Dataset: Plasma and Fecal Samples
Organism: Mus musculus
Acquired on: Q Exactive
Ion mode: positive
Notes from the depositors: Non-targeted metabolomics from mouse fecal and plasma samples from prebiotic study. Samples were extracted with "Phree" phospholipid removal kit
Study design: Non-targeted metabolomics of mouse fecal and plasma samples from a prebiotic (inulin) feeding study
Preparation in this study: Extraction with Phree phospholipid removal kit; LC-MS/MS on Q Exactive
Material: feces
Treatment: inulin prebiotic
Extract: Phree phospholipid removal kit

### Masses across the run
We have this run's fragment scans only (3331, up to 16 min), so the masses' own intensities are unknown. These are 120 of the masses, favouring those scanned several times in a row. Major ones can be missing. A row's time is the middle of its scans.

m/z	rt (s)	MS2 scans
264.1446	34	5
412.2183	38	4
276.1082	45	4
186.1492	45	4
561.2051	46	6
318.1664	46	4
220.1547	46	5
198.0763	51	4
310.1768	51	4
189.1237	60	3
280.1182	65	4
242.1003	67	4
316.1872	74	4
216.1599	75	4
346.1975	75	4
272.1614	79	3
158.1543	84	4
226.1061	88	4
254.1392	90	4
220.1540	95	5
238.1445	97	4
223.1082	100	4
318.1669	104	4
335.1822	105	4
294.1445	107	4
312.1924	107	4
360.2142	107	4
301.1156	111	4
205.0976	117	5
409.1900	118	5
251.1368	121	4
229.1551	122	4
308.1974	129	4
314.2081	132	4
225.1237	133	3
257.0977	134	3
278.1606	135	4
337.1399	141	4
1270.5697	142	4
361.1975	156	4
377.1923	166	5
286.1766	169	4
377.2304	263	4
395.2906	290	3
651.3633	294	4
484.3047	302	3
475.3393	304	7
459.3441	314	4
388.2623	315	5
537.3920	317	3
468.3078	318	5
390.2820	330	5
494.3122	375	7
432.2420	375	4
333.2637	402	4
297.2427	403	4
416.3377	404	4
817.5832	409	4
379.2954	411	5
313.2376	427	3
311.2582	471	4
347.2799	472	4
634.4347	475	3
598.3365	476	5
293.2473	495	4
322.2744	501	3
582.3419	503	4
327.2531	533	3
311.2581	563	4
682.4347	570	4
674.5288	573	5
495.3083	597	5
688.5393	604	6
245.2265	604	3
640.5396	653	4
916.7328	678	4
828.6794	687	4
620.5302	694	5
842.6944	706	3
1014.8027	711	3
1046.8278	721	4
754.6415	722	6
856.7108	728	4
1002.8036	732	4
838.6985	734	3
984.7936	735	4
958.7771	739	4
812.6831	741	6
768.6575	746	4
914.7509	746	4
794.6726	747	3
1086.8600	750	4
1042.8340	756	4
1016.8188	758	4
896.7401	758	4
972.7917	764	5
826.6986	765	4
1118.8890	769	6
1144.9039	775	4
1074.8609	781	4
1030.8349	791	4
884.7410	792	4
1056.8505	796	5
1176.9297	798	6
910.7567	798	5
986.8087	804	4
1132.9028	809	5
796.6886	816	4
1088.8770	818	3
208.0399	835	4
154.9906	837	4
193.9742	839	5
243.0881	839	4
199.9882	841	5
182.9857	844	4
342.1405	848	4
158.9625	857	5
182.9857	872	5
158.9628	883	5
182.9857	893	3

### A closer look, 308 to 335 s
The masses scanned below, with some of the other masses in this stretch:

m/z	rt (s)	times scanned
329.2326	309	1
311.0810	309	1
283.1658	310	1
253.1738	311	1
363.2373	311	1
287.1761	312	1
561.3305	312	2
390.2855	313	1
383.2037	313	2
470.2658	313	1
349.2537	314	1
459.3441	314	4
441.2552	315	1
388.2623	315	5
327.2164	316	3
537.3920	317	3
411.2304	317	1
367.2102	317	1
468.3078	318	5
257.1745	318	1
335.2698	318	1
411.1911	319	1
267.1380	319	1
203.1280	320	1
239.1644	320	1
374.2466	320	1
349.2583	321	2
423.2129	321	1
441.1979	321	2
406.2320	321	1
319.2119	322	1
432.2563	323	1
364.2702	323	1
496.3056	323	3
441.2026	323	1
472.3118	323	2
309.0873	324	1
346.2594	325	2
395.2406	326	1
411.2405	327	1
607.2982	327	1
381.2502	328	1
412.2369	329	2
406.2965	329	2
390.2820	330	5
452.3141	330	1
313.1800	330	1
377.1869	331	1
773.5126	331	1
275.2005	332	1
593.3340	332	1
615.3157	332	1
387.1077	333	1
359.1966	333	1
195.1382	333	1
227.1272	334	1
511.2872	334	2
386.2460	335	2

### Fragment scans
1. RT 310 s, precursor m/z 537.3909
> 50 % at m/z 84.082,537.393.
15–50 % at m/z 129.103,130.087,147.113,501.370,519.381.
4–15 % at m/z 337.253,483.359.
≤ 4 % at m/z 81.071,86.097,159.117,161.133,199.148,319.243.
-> C30H53N2O6+; most likely C30H52N2O6 as [M+H]+. No structure assigned. (p = 0.97).
Ranked candidates for C30H52N2O6 [M+H]+: Lys-bMCA, CC(CCC(=O)NC(CCCCN)C(=O)O)C1CCC2C3C(O)C(O)C4CC(O)CCC4(C)C3CCC12C (in silico) (0.07); Lys-CA, CC(CCC(=O)NC(CCCCN)C(=O)O)C1CCC2C3C(O)CC4CC(O)CCC4(C)C3CC(O)C12C (0.05); something else (0.88)
Fragment ions: 84.082 C5H10N+; 129.103 C6H13N2O+; 130.087 C6H12NO2+; 147.113 C6H15N2O2+; 159.117 C12H15+; 161.133 C12H17+; 483.359 C30H47N2O3+ (3 H2O lost); 501.370 C30H49N2O4+ (2 H2O lost); 519.381 C30H51N2O5+ (H2O lost); 537.393 C30H53N2O6+ (precursor)

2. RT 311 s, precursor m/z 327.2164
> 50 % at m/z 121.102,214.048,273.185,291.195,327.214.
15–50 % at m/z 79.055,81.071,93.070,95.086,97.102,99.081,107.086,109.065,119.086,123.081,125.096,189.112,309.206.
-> Losses from the precursor: H2O to 309.206, 2 H2O to 291.195, 3 H2O to 273.185. Fragments with one fitting formula: 125.096 C8H13O+, 123.081 C8H11O+, 121.102 C9H13+, 119.086 C9H11+, 109.065 C7H9O+, 107.086 C8H11+, 99.081 C6H11O+, 97.102 C7H13+, 95.086 C7H11+, 93.070 C7H9+, 81.071 C6H9+, 79.055 C6H7+.

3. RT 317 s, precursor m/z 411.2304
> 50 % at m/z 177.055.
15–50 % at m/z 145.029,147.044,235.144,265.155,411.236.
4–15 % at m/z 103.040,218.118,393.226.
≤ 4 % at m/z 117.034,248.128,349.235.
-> Fragments with one fitting formula: 103.040 C4H7O3+. Candidate ion formulas, none certain: C24H31N2O4+, score 0.09.

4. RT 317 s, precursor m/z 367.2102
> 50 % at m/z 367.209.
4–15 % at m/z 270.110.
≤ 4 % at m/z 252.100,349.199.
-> Composition C18H32NaO6+; not identified further. Another ion of the same compound would help confirm this.

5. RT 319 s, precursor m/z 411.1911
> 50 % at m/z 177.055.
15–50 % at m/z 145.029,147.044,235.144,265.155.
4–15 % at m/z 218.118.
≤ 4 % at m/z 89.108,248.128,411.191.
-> Likely COc1cc(C=CC(=O)NCCCCNC(=O)C=Cc2ccc(O)cc2)ccc1O (C23H26N2O5, [M+H]+). (p = 0.73). Likely class: Cinnamic acids and derivatives.
Ranked candidates for C23H26N2O5 [M+H]+: COc1cc(C=CC(=O)NCCCCNC(=O)C=Cc2ccc(O)cc2)ccc1O (0.73); Coumaroyl feruloylputrescine, COc1cc(C=CC(=O)N(CCCCN)C(=O)C=Cc2ccc(O)cc2)ccc1O (0.04); something else (0.23)
Fragment ions: 145.029 C9H5O2+; 147.044 C9H7O2+ coumaroyl acylium; 177.055 C10H9O3+ feruloyl acylium; 218.118 C13H16NO2+; 235.144 C13H19N2O2+; 265.155 C14H21N2O3+; 411.191 C23H27N2O5+ (precursor)

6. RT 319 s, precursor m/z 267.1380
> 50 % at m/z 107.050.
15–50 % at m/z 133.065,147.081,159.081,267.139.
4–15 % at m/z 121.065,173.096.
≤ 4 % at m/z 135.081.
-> Composition C18H19O2+; not identified further. (p = 1.00).
Fragment ions: 107.050 C7H7O+; 121.065 C8H9O+; 133.065 C9H9O+; 147.081 C10H11O+; 159.081 C11H11O+; 173.096 C12H13O+ (C6H6O lost); 267.139 C18H19O2+ (precursor)

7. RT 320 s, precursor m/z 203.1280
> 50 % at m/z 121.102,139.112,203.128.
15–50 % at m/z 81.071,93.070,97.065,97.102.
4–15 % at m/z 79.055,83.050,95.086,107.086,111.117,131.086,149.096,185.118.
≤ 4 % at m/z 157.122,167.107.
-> [M+H]+ of C10H18O4. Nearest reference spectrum Sebacic acid, O=C(O)CCCCCCCCC(=O)O; the fit is partial, so an isomer is as likely. Class: Fatty Acyls.
Fragment ions: 79.055 C6H7+; 81.071 C6H9+; 83.050 C5H7O+; 93.070 C7H9+; 95.086 C7H11+; 97.065 C6H9O+; 97.102 C7H13+; 107.086 C8H11+; 111.117 C8H15+ (C2H4O4 lost); 121.102 C9H13+; 131.086 C10H11+; 139.112 C9H15O+ (CH2O2 + H2O lost); 149.096 C10H13O+ (3 H2O lost); 203.128 C10H19O4+ (precursor)

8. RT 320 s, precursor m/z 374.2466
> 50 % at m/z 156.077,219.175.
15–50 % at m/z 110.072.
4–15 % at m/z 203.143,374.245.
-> C21H32N3O3+; most likely C21H31N3O3 as [M+H]+. No structure assigned. (p = 0.97). Likely class: Carboxylic acids and derivatives.
Ranked candidates for C21H31N3O3 [M+H]+: CC(C)(C)c1cc(CNC(Cc2cnc[nH]2)C(=O)O)cc(C(C)(C)C)c1O (in silico) (0.20); something else (0.80)
Fragment ions: 110.072 C5H8N3+; 156.077 C6H10N3O2+; 203.143 C14H19O+; 219.175 C15H23O+; 374.245 C21H32N3O3+ (precursor)

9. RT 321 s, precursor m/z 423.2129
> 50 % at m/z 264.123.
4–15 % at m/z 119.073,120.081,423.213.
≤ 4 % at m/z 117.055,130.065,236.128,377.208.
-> C21H31N2O7+; most likely C21H30N2O7 as [M+H]+. No structure assigned. (p = 0.96). Likely class: Carboxylic acids and derivatives.
Ranked candidates for C21H30N2O7 [M+H]+: CC(C)CC(NC(=O)C(Cc1ccccc1)NC(CCCC(=O)O)C(=O)O)C(=O)O (in silico) (0.10); CCC(C)C(NC(=O)C(Cc1ccccc1)NC(CCCC(=O)O)C(=O)O)C(=O)O (in silico) (0.04); something else (0.86)
Fragment ions: 120.081 C8H10N+; 264.123 C14H18NO4+; 423.213 C21H31N2O7+ (precursor)

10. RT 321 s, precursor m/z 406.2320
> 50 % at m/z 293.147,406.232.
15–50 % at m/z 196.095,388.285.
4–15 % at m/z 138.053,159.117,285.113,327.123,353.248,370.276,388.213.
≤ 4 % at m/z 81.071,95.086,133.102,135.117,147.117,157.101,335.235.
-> C19H33N3NaO5+; most likely C19H33N3O5 as [M+Na]+. No structure assigned. (p = 0.98).
Fragment ions: 81.071 C6H9+; 95.086 C7H11+; 133.102 C10H13+; 135.117 C10H15+; 138.053 C5H9NNaO2+; 147.117 C11H15+; 157.101 C12H13+; 159.117 C12H15+; 196.095 C8H15NNaO3+; 293.147 C13H22N2NaO4+; 335.235 C19H31N2O3+ (H2NNaO2 lost); 406.232 C19H33N3NaO5+ (precursor)

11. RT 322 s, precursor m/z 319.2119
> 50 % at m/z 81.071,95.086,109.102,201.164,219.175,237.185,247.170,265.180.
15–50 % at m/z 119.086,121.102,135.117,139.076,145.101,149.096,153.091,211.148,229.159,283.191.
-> C16H31O6+; most likely C16H30O6 as [M+H]+. No structure assigned. (p = 0.99).
Ranked candidates for C16H30O6 [M+H]+: 7,8-dihydroxyhexadecanedioic acid, O=C(O)CCCCCCCC(O)C(O)CCCCCC(=O)O (0.23); something else (0.77)
Fragment ions: 81.071 C6H9+; 95.086 C7H11+; 109.102 C8H13+; 119.086 C9H11+; 121.102 C9H13+; 135.117 C10H15+; 139.076 C8H11O2+; 145.101 C11H13+; 149.096 C10H13O+; 153.091 C9H13O2+; 201.164 C15H21+; 219.175 C15H23O+; 229.159 C16H21O+; 237.185 C15H25O2+; 247.170 C16H23O2+; 265.180 C16H25O3+ (3 H2O lost); 283.191 C16H27O4+ (2 H2O lost)

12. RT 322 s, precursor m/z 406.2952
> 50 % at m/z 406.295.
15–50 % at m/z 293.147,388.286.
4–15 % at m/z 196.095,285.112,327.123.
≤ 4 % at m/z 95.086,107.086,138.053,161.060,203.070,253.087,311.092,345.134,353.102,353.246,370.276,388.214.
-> Best ion formula, uncertain: C24H40NO4+.

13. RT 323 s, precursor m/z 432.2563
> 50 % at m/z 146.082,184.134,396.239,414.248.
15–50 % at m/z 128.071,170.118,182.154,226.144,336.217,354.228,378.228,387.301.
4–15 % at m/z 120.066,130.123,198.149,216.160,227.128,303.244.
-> Best ion formula, uncertain: C19H39NNaO8+. Another ion of the same compound would help confirm this. (p = 0.73).
Fragment ions: 120.066 C4H10NO3+; 128.071 C6H10NO2+; 130.123 C7H16NO+; 146.082 C6H12NO3+; 170.118 C9H16NO2+; 182.154 C11H20NO+; 184.134 C10H18NO2+; 198.149 C11H20NO2+; 216.160 C11H22NO3+; 226.144 C12H20NO3+; 227.128 C12H19O4+; 414.248 C19H37NNaO7+ (H2O lost)

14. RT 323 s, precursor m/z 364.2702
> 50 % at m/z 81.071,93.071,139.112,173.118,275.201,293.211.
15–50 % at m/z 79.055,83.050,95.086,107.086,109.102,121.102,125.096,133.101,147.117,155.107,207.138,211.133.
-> A weak lead: FA 18:1;O4, C18H34O6, [M+NH4]+. (p = 0.70).
Fragment ions: 79.055 C6H7+; 81.071 C6H9+; 83.050 C5H7O+; 93.071 C7H9+; 95.086 C7H11+; 107.086 C8H11+; 109.102 C8H13+; 121.102 C9H13+; 125.096 C8H13O+; 133.101 C10H13+; 139.112 C9H15O+; 147.117 C11H15+; 155.107 C9H15O2+; 173.118 C9H17O3+; 275.201 C18H27O2+; 293.211 C18H29O3+

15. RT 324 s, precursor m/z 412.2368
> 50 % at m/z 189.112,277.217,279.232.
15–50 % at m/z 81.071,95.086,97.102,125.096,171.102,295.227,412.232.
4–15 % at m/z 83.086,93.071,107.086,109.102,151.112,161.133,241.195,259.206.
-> Best ion formula, uncertain: C18H38NO7S+. (p = 0.72).
Fragment ions: 81.071 C6H9+; 83.086 C6H11+; 93.071 C7H9+; 95.086 C7H11+; 97.102 C7H13+; 107.086 C8H11+; 109.102 C8H13+; 125.096 C8H13O+; 151.112 C10H15O+; 161.133 C12H17+; 171.102 C9H15O3+; 189.112 C9H17O4+

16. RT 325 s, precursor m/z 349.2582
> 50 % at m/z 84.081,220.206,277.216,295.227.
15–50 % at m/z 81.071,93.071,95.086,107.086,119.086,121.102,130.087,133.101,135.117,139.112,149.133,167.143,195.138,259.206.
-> Losses from the precursor: 3 H2O to 295.227. Fragments with one fitting formula: 149.133 C11H17+, 135.117 C10H15+, 133.101 C10H13+, 121.102 C9H13+, 119.086 C9H11+, 107.086 C8H11+, 95.086 C7H11+, 93.071 C7H9+, 84.081 C5H10N+, 81.071 C6H9+.

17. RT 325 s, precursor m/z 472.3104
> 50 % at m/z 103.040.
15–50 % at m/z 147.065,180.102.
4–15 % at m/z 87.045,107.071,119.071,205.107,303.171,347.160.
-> Best ion formula, uncertain: C21H46NO10+. (p = 0.82).
Fragment ions: 87.045 C4H7O2+; 103.040 C4H7O3+; 107.071 C4H11O3+; 119.071 C5H11O3+; 147.065 C6H11O4+; 180.102 C10H14NO2+; 205.107 C9H17O5+

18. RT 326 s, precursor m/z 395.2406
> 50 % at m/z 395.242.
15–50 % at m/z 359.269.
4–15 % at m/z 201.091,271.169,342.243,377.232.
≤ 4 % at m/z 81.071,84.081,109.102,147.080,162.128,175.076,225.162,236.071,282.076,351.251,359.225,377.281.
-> C20H36NaO6+; most likely C20H36O6 as [M+Na]+. No structure assigned.

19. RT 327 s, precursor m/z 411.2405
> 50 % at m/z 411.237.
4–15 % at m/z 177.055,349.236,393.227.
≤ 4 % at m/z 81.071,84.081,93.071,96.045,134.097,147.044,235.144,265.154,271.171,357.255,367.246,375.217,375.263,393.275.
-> Losses from the precursor: HCl to 375.263. Fragments with one fitting formula: 134.097 C9H12N+, 96.045 C5H6NO+, 93.071 C7H9+, 84.081 C5H10N+, 81.071 C6H9+.

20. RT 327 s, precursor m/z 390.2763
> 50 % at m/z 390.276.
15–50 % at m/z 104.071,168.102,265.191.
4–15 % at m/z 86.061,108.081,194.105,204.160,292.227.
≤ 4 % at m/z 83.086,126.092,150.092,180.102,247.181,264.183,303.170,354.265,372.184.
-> Fragments with one fitting formula: 108.081 C7H10N+, 104.071 C4H10NO2+, 86.061 C4H8NO+, 83.086 C6H11+. Candidate ion formulas, none certain: C22H36N3O3+, score 0.35.

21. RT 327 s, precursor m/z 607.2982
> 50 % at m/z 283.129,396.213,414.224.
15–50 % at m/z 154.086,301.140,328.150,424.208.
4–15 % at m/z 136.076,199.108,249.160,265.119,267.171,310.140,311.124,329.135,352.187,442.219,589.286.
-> Candidate ion formulas, none certain: C29H43N4O10+, score 0.18.

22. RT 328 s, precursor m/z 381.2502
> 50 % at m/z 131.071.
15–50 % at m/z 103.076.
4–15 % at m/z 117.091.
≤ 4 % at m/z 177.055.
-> Best ion formula, uncertain: C18H37O8+. (p = 0.61).
Ranked candidates for C18H36O8 [M+H]+: CC(O)COC(C)COC(C)COC(C)COC(C)COC(C)C(=O)O (in silico) (0.13); something else (0.87)
Fragment ions: 103.076 C5H11O2+; 117.091 C6H13O2+; 131.071 C6H11O3+

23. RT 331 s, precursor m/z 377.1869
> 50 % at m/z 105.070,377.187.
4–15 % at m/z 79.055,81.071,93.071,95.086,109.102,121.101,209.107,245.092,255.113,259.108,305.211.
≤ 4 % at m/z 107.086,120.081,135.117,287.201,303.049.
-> Candidate ion formulas, none certain: C23H25N2O3+, score 0.51. The first would be C23H24N2O3 as [M+H]+. Under C23H25N2O3+: fragments: 259.108 C14H15N2O3+, 255.113 C15H15N2O2+, 245.092 C13H13N2O3+, 209.107 C14H13N2+, 135.117 C10H15+, 121.101 C9H13+, 120.081 C8H10N+, 109.102 C8H13+, 107.086 C8H11+, 105.070 C8H9+, 95.086 C7H11+, 93.071 C7H9+, 81.071 C6H9+, 79.055 C6H7+.

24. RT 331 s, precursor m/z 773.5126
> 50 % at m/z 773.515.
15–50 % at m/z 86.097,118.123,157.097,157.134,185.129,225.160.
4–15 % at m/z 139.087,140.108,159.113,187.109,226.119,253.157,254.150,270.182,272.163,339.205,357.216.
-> Best ion formula, uncertain: C36H69N8O10+. (p = 0.68).
Fragment ions: 86.097 C5H12N+; 118.123 C6H16NO+; 139.087 C7H11N2O+; 140.108 C8H14NO+; 157.097 C7H13N2O2+; 157.134 C8H17N2O+; 159.113 C7H15N2O2+; 185.129 C9H17N2O2+; 187.109 C8H15N2O3+; 225.160 C12H21N2O2+; 226.119 C10H16N3O3+; 253.157 C13H21N2O3+; 254.150 C12H20N3O3+; 270.182 C13H24N3O3+; 773.515 C36H69N8O10+ (precursor)

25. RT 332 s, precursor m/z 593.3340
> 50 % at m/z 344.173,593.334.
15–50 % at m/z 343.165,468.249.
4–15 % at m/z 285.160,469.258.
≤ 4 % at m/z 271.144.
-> C33H45N4O6+; most likely C33H44N4O6 as [M+H]+. No structure assigned. (p = 0.74).
Ranked candidates for C33H44N4O6 [M+H]+: CCC1=C(C)C(Cc2[nH]c(C=C3N=C(CC4NC(=O)C(C)C4CC)C(C)=C3CCC(=O)O)c(CCC(=O)O)c2C)NC1=O (in silico) (0.16); something else (0.84)
Fragment ions: 285.160 C17H21N2O2+; 343.165 C19H23N2O4+; 344.173 C19H24N2O4+•; 468.249 C26H34N3O5+; 593.334 C33H45N4O6+ (precursor)

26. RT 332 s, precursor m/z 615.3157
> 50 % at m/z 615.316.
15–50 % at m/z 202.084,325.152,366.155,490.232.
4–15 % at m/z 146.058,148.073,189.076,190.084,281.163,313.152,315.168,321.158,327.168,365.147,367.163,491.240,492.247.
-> Appears at about the same time as scan 25, and together they fit one molecule, C33H44N4O6, as [M+H]+ there and [M+Na]+ here. Tentatively Urobilinogen, CCC1=C(C)C(Cc2[nH]c(Cc3[nH]c(CC4NC(=O)C(C)=C4CC)c(C)c3CCC(=O)O)c(CCC(=O)O)c2C)NC1=O (C33H44N4O6, [M+Na]+). (p = 0.64). Likely class: Tetrapyrroles and derivatives.
Ranked candidates for C33H44N4O6 [M+Na]+: Urobilinogen, CCC1=C(C)C(Cc2[nH]c(Cc3[nH]c(CC4NC(=O)C(C)=C4CC)c(C)c3CCC(=O)O)c(CCC(=O)O)c2C)NC1=O (0.64); CCC1=C(C)C(Cc2[nH]c(Cc3[nH]c(CC4NC(=O)C(CC)=C4C)c(C)c3CCC(=O)O)c(CCC(=O)O)c2C)NC1=O (0.04); something else (0.32)
Fragment ions: 146.058 C7H9NNaO+; 148.073 C7H11NNaO+; 190.084 C9H13NNaO2+; 202.084 C10H13NNaO2+; 490.232 C26H33N3NaO5+; 491.240 C28H36NaO6+; 492.247 C26H35N3NaO5+; 615.316 C33H44N4NaO6+ (precursor)

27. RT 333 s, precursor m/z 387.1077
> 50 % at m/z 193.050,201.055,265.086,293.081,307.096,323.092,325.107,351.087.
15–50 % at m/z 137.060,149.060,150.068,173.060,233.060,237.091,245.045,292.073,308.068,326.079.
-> Tentatively DCA-CC, COc1cc(C2Oc3c(OC)cc(C=CC(=O)O)cc3C2C(=O)O)ccc1O or a related isomer (C20H18O8, [M+H]+). (p = 0.69).
Ranked candidates for C20H18O8 [M+H]+: DCA-CC, COc1cc(C2Oc3c(OC)cc(C=CC(=O)O)cc3C2C(=O)O)ccc1O (0.15); COc1cc(C=C(C(=O)O)C(=Cc2ccc(O)c(OC)c2)C(=O)O)ccc1O (0.12); something else (0.73)
Fragment ions: 137.060 C8H9O2+; 149.060 C9H9O2+; 150.068 C9H10O2+•; 173.060 C11H9O2+; 193.050 C10H9O4+; 201.055 C12H9O3+; 233.060 C16H9O2+; 237.091 C16H13O2+; 245.045 C13H9O5+; 265.086 C17H13O3+; 292.073 C18H12O4+•; 293.081 C18H13O4+ (C2H6O4 lost); 307.096 C19H15O4+ (CH4O4 lost); 308.068 C18H12O5+•; 323.092 C19H15O5+ (CH2O2 + H2O lost); 325.107 C19H17O5+ (CH2O3 lost); 326.079 C18H14O6+•; 351.087 C20H15O6+ (2 H2O lost)

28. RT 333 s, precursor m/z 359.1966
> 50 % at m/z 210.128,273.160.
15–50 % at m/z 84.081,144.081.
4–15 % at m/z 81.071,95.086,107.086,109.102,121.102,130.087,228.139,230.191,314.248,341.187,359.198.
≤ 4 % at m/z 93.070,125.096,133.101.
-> Best ion formula, uncertain: C20H27N2O4+. This scan alone may not settle the call. (p = 0.88).
Fragment ions: 81.071 C6H9+; 84.081 C5H10N+; 95.086 C7H11+; 107.086 C8H11+; 109.102 C8H13+; 121.102 C9H13+; 130.087 C6H12NO2+; 144.081 C10H10N+; 210.128 C15H16N+; 228.139 C15H18NO+; 230.191 C16H24N+; 273.160 C16H21N2O2+ (C4H6O2 lost); 341.187 C20H25N2O3+ (H2O lost); 359.198 C20H27N2O4+ (precursor)

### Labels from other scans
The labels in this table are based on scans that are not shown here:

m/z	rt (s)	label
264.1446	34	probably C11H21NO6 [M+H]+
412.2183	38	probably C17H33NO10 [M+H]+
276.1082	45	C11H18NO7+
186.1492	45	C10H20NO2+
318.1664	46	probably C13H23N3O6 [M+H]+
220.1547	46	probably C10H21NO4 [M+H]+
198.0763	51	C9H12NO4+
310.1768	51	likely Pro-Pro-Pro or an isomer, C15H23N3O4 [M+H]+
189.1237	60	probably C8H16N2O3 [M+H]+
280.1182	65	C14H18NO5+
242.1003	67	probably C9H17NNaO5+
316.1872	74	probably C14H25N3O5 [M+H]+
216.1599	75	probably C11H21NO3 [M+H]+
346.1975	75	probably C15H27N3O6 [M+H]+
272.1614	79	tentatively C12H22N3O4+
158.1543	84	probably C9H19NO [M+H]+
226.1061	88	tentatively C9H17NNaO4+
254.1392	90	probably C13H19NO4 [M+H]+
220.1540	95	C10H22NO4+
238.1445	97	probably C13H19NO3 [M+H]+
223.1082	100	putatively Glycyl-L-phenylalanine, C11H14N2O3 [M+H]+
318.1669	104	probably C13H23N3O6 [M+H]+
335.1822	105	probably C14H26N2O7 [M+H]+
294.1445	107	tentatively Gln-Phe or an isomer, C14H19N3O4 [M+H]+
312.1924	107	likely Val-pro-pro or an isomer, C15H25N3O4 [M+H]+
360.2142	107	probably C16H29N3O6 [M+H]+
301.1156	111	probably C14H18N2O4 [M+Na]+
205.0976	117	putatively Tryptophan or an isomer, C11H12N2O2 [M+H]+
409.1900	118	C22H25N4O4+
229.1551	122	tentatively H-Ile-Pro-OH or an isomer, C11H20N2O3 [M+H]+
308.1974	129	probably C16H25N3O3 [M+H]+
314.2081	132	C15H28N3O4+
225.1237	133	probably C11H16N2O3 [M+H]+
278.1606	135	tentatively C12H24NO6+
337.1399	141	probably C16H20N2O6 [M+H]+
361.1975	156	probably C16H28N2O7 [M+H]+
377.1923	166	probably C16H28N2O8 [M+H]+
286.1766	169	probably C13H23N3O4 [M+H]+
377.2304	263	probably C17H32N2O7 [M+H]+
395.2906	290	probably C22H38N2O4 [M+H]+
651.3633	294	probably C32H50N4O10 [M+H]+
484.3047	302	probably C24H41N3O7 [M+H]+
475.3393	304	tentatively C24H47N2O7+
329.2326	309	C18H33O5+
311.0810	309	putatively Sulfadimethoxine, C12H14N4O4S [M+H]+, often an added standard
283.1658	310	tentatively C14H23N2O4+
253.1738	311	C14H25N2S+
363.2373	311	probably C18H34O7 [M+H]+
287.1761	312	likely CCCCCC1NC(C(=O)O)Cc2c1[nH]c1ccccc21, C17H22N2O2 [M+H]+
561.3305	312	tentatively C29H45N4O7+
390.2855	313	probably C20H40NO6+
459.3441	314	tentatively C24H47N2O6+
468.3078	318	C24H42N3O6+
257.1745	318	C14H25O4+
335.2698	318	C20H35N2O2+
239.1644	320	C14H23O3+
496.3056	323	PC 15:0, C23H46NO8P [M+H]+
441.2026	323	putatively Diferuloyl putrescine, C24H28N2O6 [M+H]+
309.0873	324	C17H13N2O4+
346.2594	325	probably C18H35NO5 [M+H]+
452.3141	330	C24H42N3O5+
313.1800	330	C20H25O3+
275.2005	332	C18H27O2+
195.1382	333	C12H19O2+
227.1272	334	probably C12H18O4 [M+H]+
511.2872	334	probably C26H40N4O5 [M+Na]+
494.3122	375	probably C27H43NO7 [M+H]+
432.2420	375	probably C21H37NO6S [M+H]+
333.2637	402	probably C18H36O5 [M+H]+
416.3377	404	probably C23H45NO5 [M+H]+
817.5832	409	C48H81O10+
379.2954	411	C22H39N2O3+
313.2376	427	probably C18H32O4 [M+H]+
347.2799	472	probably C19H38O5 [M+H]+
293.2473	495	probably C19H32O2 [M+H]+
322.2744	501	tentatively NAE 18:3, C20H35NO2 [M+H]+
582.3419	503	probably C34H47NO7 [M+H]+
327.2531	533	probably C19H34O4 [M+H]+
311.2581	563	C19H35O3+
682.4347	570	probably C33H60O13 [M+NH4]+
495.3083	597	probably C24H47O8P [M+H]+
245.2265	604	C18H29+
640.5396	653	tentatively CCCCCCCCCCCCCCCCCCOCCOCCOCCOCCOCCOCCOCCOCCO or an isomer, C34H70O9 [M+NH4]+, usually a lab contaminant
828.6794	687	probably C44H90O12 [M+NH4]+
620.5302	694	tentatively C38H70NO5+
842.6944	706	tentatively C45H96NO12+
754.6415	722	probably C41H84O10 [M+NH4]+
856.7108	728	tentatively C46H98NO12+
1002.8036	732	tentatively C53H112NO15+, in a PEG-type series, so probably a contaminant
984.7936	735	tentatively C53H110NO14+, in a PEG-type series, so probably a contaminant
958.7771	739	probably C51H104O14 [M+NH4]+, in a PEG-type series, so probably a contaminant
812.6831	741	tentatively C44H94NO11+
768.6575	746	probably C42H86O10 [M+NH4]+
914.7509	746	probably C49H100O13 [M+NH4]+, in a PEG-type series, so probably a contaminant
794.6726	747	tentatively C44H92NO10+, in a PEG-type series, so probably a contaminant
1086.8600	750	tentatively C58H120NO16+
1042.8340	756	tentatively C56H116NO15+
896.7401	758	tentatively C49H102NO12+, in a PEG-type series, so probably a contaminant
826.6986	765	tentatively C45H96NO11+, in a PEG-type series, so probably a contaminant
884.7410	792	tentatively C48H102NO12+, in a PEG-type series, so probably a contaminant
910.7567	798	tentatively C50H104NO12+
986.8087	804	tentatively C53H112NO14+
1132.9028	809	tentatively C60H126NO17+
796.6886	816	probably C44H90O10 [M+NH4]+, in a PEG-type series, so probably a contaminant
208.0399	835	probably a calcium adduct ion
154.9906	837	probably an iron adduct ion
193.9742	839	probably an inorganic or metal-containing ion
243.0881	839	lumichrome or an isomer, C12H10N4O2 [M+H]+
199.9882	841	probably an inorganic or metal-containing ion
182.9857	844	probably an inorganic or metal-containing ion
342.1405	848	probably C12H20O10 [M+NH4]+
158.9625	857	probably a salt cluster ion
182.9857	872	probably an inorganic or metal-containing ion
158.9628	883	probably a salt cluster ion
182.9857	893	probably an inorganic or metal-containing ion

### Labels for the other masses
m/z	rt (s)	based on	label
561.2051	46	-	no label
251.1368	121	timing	probably [M+Na]+ of the molecule that gives 229.1551 (tentatively H-Ile-Pro-OH or an isomer)
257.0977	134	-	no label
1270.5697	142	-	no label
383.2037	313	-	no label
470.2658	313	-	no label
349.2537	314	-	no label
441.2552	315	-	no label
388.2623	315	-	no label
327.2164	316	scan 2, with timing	probably [M+H-2H2O]+ of the molecule that gives 363.2373 (C18H34O7)
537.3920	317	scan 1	probably C30H52N2O6 [M+H]+
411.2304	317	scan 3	no label
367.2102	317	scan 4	probably C18H32NaO6+
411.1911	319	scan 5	likely COc1cc(C=CC(=O)NCCCCNC(=O)C=Cc2ccc(O)cc2)ccc1O, C23H26N2O5 [M+H]+
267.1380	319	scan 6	C18H19O2+
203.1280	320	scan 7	tentatively Sebacic acid or an isomer, C10H18O4 [M+H]+
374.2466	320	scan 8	probably C21H31N3O3 [M+H]+
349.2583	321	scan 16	no label
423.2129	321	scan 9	probably C21H30N2O7 [M+H]+
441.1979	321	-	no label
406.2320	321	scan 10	probably C19H33N3O5 [M+Na]+
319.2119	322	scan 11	probably C16H30O6 [M+H]+
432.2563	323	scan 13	tentatively C19H39NNaO8+
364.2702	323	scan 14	tentatively FA 18:1;O4, C18H34O6 [M+NH4]+
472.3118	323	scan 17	tentatively C21H46NO10+
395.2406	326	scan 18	probably C20H36O6 [M+Na]+
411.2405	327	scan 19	no label
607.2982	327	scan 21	no label
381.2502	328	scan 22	tentatively C18H37O8+
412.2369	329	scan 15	tentatively C18H38NO7S+
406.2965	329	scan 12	tentatively C24H40NO4+
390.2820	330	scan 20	no label
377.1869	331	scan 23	no label
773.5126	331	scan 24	tentatively C36H69N8O10+
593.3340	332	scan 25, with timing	probably [M+H]+ of the molecule that gives 615.3157 (tentatively Urobilinogen)
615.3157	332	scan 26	tentatively Urobilinogen, C33H44N4O6 [M+Na]+
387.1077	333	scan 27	tentatively DCA-CC or an isomer, C20H18O8 [M+H]+
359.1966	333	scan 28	tentatively C20H27N2O4+
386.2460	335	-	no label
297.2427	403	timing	probably [M+H-2H2O]+ of the molecule that gives 333.2637 (C18H36O5)
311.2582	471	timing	probably [M+H-2H2O]+ of the molecule that gives 347.2799 (C19H38O5)
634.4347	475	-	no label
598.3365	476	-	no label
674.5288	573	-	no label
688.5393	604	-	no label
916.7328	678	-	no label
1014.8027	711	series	likely a PEG-type polymer or detergent, in a series 44.026 Da apart in neutral mass
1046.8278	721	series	likely a PEG-type polymer or detergent, in a series 44.026 Da apart in neutral mass
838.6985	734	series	likely a PEG-type polymer or detergent, in a series 44.026 Da apart in neutral mass
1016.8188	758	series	likely a PEG-type polymer or detergent, in a series 44.026 Da apart in neutral mass
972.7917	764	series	likely a PEG-type polymer or detergent, in a series 44.026 Da apart in neutral mass
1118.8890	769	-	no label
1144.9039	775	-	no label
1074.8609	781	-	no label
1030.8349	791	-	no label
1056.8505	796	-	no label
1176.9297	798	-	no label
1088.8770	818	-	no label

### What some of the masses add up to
- At 122 s, 2 masses probably come from one molecule, tentatively H-Ile-Pro-OH or an isomer (C11H20N2O3): 229.1551 [M+H]+ and 251.1368 [M+Na]+.
- At 311 s, 2 masses probably come from one molecule, C18H34O7: 363.2373 [M+H]+ and 327.2164 [M+H-2H2O]+.
- At 332 s, 2 masses probably come from one molecule, tentatively Urobilinogen (C33H44N4O6): 615.3157 [M+Na]+ and 593.3340 [M+H]+.
- At 402 s, 2 masses probably come from one molecule, C18H36O5: 333.2637 [M+H]+ and 297.2427 [M+H-2H2O]+.
- At 472 s, 2 masses probably come from one molecule, C19H38O5: 347.2799 [M+H]+ and 311.2582 [M+H-2H2O]+.